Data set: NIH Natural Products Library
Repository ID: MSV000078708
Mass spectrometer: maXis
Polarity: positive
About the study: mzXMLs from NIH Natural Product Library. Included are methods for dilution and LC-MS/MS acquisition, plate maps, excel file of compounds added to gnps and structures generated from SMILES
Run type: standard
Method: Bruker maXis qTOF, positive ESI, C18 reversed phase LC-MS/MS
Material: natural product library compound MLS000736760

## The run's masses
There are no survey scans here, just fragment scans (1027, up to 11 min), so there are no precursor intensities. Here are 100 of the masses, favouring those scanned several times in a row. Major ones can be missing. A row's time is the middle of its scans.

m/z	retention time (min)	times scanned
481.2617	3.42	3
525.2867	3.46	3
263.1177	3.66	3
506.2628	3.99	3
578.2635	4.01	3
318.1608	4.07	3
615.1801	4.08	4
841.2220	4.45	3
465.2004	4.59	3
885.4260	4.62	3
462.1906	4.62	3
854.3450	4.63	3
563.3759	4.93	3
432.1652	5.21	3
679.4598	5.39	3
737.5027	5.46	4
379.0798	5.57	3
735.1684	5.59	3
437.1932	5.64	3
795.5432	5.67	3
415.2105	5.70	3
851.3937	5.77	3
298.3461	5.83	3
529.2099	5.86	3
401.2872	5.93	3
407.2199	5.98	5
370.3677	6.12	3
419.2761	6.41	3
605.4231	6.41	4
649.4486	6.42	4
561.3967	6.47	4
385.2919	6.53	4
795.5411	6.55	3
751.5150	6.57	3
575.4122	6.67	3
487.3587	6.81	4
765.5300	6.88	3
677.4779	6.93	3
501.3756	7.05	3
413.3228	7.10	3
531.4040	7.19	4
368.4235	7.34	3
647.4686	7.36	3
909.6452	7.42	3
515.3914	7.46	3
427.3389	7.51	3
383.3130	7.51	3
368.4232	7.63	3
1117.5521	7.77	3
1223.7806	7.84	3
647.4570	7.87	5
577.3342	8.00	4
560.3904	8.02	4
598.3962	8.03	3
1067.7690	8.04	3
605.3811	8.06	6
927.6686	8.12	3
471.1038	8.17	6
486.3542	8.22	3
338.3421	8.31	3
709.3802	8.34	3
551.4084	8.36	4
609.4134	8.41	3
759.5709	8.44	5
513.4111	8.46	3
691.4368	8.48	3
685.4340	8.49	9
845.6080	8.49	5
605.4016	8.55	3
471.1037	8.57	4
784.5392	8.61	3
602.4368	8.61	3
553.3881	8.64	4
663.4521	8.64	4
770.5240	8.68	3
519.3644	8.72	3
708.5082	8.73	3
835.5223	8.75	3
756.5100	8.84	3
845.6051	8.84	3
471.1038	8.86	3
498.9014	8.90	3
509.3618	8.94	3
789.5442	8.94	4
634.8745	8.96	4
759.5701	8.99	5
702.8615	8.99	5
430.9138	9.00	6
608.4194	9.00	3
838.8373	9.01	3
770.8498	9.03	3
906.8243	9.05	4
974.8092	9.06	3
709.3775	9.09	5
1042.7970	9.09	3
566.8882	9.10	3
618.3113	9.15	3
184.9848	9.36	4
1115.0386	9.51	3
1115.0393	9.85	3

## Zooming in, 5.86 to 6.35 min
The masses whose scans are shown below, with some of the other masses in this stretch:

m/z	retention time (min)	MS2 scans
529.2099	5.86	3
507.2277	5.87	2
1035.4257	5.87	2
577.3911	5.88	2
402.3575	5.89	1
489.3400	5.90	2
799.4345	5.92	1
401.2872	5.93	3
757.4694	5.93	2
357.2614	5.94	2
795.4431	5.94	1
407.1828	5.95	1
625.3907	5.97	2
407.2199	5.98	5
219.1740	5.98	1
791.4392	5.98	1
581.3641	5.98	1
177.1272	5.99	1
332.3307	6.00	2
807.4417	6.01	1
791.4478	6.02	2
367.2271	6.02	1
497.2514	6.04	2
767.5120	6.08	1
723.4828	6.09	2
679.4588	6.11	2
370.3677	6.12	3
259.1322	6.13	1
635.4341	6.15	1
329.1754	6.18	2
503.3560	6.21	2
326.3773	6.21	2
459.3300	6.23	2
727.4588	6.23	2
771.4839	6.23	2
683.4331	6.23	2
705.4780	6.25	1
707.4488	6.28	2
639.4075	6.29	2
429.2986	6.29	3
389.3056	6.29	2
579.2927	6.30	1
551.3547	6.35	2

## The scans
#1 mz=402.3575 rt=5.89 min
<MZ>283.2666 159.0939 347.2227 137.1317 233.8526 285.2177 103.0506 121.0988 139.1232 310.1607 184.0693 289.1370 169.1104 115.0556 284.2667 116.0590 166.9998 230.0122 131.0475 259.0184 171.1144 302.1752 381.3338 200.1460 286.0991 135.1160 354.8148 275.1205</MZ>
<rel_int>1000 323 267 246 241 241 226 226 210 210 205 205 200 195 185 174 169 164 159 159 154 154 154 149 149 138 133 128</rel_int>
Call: Ion formula probably C23H48NO4+. This scan alone may not settle the call. Some main peaks are unassigned, so the spectrum may be mixed.

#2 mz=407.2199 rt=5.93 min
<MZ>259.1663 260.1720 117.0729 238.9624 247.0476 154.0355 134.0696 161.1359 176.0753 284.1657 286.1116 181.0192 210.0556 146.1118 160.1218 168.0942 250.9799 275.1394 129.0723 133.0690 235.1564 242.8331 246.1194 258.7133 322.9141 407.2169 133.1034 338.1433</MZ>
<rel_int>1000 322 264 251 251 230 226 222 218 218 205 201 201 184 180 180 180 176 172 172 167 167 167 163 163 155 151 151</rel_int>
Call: Tentative formulas, best first: C18H35N2O6S+ 0.08. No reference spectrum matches.

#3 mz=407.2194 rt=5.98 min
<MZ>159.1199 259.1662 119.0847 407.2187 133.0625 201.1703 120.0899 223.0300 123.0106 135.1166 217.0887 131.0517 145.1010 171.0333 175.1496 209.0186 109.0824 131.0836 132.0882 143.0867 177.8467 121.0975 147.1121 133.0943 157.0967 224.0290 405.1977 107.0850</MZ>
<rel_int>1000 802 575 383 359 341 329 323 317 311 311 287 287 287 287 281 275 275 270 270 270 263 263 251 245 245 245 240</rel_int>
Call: No confident formula. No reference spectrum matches.

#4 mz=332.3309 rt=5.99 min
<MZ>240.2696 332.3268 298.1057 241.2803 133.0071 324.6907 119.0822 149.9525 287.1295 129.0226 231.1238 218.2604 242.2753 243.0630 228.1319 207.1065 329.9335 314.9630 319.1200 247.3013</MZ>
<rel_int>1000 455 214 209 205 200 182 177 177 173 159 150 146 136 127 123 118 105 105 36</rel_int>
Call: Benzyl-dimethyl-tetradecylammonium, CCCCCCCCCCCCCC[N+](C)(C)Cc1ccccc1 or a close isomer (C23H42N, [M]+). Some main peaks are unassigned, so the spectrum may be mixed.

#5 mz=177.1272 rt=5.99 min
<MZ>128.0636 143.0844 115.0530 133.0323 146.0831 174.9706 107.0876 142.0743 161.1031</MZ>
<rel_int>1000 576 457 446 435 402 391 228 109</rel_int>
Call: Ion formula probably C12H17O+. Some main peaks are unassigned, so the spectrum may be mixed.

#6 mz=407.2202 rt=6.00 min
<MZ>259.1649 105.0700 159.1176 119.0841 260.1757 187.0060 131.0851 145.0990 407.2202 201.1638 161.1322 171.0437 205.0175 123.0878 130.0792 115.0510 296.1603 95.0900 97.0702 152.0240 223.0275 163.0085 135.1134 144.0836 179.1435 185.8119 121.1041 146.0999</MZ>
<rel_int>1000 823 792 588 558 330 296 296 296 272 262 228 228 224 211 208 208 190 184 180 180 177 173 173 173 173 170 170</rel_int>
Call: Tentative formulas, best first: C18H35N2O6S+ 0.12. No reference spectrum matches.

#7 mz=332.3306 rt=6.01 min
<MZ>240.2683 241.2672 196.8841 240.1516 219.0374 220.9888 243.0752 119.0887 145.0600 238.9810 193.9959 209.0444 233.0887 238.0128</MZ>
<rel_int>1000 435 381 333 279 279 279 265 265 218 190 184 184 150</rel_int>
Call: Tentatively Benzyl-dimethyl-tetradecylammonium, CCCCCCCCCCCCCC[N+](C)(C)Cc1ccccc1 or a related isomer (C23H42N, [M]+). Some main peaks are unassigned, so the spectrum may be mixed.

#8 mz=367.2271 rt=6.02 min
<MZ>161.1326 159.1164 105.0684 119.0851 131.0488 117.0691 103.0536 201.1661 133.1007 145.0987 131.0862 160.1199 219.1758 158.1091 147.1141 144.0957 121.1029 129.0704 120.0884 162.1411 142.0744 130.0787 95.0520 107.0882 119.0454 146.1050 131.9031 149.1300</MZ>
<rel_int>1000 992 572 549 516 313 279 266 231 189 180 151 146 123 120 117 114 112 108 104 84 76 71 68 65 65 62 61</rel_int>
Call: Composition C24H31O3+; not identified further. (p = 0.99).
Peaks:
  103.0536 = C8H7+
  105.0684 = C8H9+
  117.0691 = C9H9+
  119.0851 = C9H11+
  121.1029 = C9H13+
  129.0704 = C10H9+
  131.0488 = C9H7O+
  131.0862 = C10H11+
  133.1007 = C10H13+
  159.1164 = C12H15+
  161.1326 = C12H17+
  201.1661 = C15H21+
  219.1758 = C15H23O+

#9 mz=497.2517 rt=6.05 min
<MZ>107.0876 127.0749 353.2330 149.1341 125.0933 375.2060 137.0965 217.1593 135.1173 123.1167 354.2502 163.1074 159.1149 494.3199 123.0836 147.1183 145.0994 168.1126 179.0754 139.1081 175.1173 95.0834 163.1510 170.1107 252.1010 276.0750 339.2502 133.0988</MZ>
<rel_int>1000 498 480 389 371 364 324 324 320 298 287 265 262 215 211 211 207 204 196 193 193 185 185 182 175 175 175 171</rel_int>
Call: Fragments with one fitting formula: 149.1341 C11H17+, 107.0876 C8H11+. No confident formula. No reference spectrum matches.

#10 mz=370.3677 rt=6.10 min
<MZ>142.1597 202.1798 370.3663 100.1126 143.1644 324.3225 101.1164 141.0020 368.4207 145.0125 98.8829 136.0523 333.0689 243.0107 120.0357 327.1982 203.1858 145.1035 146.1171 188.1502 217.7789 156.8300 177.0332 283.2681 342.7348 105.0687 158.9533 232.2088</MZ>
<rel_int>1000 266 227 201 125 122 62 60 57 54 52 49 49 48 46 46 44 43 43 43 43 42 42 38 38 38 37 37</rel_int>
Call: Ion formula probably C23H48NO2+. (p = 0.84).
Peaks:
  100.1126 = C6H14N+
  142.1597 = C9H20N+
  146.1171 = C7H16NO2+
  202.1798 = C11H24NO2+
  370.3663 = C23H48NO2+ precursor

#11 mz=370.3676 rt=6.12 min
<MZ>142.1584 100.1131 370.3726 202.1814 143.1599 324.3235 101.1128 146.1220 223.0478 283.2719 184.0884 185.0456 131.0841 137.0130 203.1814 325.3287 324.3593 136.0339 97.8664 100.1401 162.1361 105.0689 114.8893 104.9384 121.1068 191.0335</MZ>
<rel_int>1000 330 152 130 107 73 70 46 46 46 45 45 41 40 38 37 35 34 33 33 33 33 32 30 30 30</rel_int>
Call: Ion C23H48NO2+, likely [M+H]+ of C23H47NO2; structure open. (p = 0.93).
Peaks:
  100.1131 = C6H14N+
  142.1584 = C9H20N+
  202.1814 = C11H24NO2+
  324.3235 = C21H42NO+
  370.3726 = C23H48NO2+ precursor
Ranked candidates for C23H47NO2 [M+H]+:
  CCCCCCCCCCCCOC(=O)CCN(CCCC)CCCC (in silico) 0.15
  none of these 0.85

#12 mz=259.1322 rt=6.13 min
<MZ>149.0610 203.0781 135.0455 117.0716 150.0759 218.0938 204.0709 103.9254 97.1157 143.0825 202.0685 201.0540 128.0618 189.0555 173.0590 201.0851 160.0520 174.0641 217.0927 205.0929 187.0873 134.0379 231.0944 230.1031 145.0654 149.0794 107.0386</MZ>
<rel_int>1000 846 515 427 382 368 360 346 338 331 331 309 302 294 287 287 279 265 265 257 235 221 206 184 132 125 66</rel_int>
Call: Likely 2-methoxy-5-methyl-3-(2-methylbut-3-en-2-yl)chromen-4-one, C=CC(C)(C)c1c(OC)oc2cccc(C)c2c1=O (C16H18O3, [M+H]+). Some main peaks are unassigned, so the spectrum may be mixed.

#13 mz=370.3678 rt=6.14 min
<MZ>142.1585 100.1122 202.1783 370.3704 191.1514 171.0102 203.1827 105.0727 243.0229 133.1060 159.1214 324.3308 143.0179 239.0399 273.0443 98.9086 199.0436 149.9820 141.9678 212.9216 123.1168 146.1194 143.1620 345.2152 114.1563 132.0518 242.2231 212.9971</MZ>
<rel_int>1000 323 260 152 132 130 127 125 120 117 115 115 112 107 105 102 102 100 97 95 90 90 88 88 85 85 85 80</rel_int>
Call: Ion formula probably C23H48NO2+. (p = 0.82).
Peaks:
  100.1122 = C6H14N+
  123.1168 = C9H15+
  142.1585 = C9H20N+
  146.1194 = C7H16NO2+
  202.1783 = C11H24NO2+
  324.3308 = C21H42NO+
  370.3704 = C23H48NO2+ precursor

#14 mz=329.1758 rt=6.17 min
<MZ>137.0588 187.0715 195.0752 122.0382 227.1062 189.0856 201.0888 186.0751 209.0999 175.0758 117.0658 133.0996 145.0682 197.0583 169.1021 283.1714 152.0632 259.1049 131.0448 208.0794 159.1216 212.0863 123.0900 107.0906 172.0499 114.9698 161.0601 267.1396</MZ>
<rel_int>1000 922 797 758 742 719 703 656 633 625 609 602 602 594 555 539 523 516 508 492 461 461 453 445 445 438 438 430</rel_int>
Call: Ion C20H25O4+, likely [M+H]+ of C20H24O4; structure open. Some main peaks are unassigned, so the spectrum may be mixed.

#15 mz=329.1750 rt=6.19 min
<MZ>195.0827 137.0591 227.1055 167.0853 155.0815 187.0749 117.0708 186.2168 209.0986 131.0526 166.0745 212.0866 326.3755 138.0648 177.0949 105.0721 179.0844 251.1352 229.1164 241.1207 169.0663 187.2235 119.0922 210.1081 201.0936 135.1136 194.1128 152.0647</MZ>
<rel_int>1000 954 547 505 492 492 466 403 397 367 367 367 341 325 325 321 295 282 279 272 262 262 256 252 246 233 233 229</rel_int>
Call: Ion C20H25O4+, likely [M+H]+ of C20H24O4; structure open. Some main peaks are unassigned, so the spectrum may be mixed.

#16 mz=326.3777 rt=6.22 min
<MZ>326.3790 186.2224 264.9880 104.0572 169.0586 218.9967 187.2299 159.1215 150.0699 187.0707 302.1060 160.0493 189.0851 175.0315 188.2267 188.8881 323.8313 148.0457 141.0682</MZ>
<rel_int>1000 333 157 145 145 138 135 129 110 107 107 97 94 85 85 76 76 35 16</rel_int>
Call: Tentatively Didecyl-dimethylammonium, CCCCCCCCCC[N+](C)(C)CCCCCCCCCC or a related isomer (C22H48N, [M]+).

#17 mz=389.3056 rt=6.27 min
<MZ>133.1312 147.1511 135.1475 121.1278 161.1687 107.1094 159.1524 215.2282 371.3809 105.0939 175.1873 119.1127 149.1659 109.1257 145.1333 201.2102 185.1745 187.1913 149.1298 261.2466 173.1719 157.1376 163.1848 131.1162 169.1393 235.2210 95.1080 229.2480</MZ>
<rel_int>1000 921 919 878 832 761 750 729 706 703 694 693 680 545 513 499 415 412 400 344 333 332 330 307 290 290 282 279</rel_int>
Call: Composition C25H41O3+; not identified further. This scan alone may not settle the call. Some main peaks are unassigned, so the spectrum may be mixed.

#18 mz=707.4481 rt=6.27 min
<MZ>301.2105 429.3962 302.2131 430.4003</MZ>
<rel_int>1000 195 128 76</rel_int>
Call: Tentative formulas, best first: C36H68O11P+ 0.14. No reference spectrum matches.

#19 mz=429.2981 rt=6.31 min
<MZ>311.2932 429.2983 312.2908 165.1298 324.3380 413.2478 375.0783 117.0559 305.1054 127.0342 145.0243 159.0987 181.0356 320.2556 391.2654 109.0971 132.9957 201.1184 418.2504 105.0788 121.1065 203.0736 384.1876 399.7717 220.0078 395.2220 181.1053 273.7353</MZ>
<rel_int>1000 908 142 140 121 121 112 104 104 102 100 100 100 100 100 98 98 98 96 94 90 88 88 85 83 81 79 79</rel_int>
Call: Fragments with one fitting formula: 165.1298 C11H17O+. No confident formula. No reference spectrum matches.

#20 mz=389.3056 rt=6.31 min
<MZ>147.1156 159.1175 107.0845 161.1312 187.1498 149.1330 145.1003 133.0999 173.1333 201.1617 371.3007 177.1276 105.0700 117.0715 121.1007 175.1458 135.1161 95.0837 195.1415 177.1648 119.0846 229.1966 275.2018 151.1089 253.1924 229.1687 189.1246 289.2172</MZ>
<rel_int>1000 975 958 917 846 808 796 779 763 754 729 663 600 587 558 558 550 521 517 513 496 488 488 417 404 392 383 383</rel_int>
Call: Composition C25H41O3+; not identified further. (p = 1.00). Class: Steroids and steroid derivatives.
Peaks:
  105.0700 = C8H9+
  107.0845 = C8H11+
  117.0715 = C9H9+
  119.0846 = C9H11+
  121.1007 = C9H13+
  133.0999 = C10H13+
  135.1161 = C10H15+
  145.1003 = C11H13+
  147.1156 = C11H15+
  149.1330 = C11H17+
  159.1175 = C12H15+
  161.1312 = C12H17+
  173.1333 = C13H17+
  177.1276 = C12H17O+
  177.1648 = C13H21+
  187.1498 = C14H19+
  229.1966 = C17H25+
  275.2018 = C18H27O2+
  289.2172 = C19H29O2+

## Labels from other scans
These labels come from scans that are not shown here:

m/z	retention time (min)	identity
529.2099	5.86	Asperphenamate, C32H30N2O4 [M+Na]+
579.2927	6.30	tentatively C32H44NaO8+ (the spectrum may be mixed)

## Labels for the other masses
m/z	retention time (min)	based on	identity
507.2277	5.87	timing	probably [M+H]+ of the molecule that gives 529.2099 (Asperphenamate)
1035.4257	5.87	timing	probably [2M+Na]+ of the molecule that gives 529.2099 (Asperphenamate)
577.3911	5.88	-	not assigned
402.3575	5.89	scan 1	tentatively C23H48NO4+ (the spectrum may be mixed)
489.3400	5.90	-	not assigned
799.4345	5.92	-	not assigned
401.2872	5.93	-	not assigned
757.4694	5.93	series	probably a PEG-type polymer or detergent, in a series with steps of C2H4O
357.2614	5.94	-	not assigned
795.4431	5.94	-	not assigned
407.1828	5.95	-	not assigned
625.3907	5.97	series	probably a PEG-type polymer or detergent, in a series with steps of C2H4O
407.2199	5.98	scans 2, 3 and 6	not assigned
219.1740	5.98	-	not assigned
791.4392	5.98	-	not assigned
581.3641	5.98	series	probably a PEG-type polymer or detergent, in a series with steps of C2H4O
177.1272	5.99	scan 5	tentatively C12H17O+ (the spectrum may be mixed)
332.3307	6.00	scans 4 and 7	likely Benzyl-dimethyl-tetradecylammonium or an isomer, C23H42N [M]+ (the spectrum may be mixed), usually a lab contaminant
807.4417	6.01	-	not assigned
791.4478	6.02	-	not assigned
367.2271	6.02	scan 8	C24H31O3+
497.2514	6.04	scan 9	not assigned
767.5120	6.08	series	probably a PEG-type polymer or detergent, in a series with steps of C2H4O
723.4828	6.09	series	probably a PEG-type polymer or detergent, in a series with steps of C2H4O
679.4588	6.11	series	probably a PEG-type polymer or detergent, in a series with steps of C2H4O
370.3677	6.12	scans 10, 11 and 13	probably C23H47NO2 [M+H]+
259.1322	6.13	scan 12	likely 2-methoxy-5-methyl-3-(2-methylbut-3-en-2-yl)chromen-4-one, C16H18O3 [M+H]+ (the spectrum may be mixed)
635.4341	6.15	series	probably a PEG-type polymer or detergent, in a series with steps of C2H4O
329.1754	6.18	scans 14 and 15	probably C20H24O4 [M+H]+ (the spectrum may be mixed)
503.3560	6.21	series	probably a PEG-type polymer or detergent, in a series with steps of C2H4O
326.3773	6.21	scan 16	tentatively Didecyl-dimethylammonium or an isomer, C22H48N [M]+, usually a lab contaminant
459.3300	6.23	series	probably a PEG-type polymer or detergent, in a series with steps of C2H4O
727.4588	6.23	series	probably a PEG-type polymer or detergent, in a series with steps of C2H4O
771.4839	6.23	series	probably a PEG-type polymer or detergent, in a series with steps of C2H4O
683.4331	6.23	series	probably a PEG-type polymer or detergent, in a series with steps of C2H4O
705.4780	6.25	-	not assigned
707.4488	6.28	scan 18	not assigned
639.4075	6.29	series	probably a PEG-type polymer or detergent, in a series with steps of C2H4O
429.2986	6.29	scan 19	not assigned
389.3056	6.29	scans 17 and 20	probably C25H41O3+ (the spectrum may be mixed)
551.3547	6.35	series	probably a PEG-type polymer or detergent, in a series with steps of C2H4O

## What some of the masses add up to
- At 5.86 min, 3 masses probably come from one molecule, Asperphenamate (C32H30N2O4): 529.2099 [M+Na]+, 507.2277 [M+H]+ and 1035.4257 [2M+Na]+.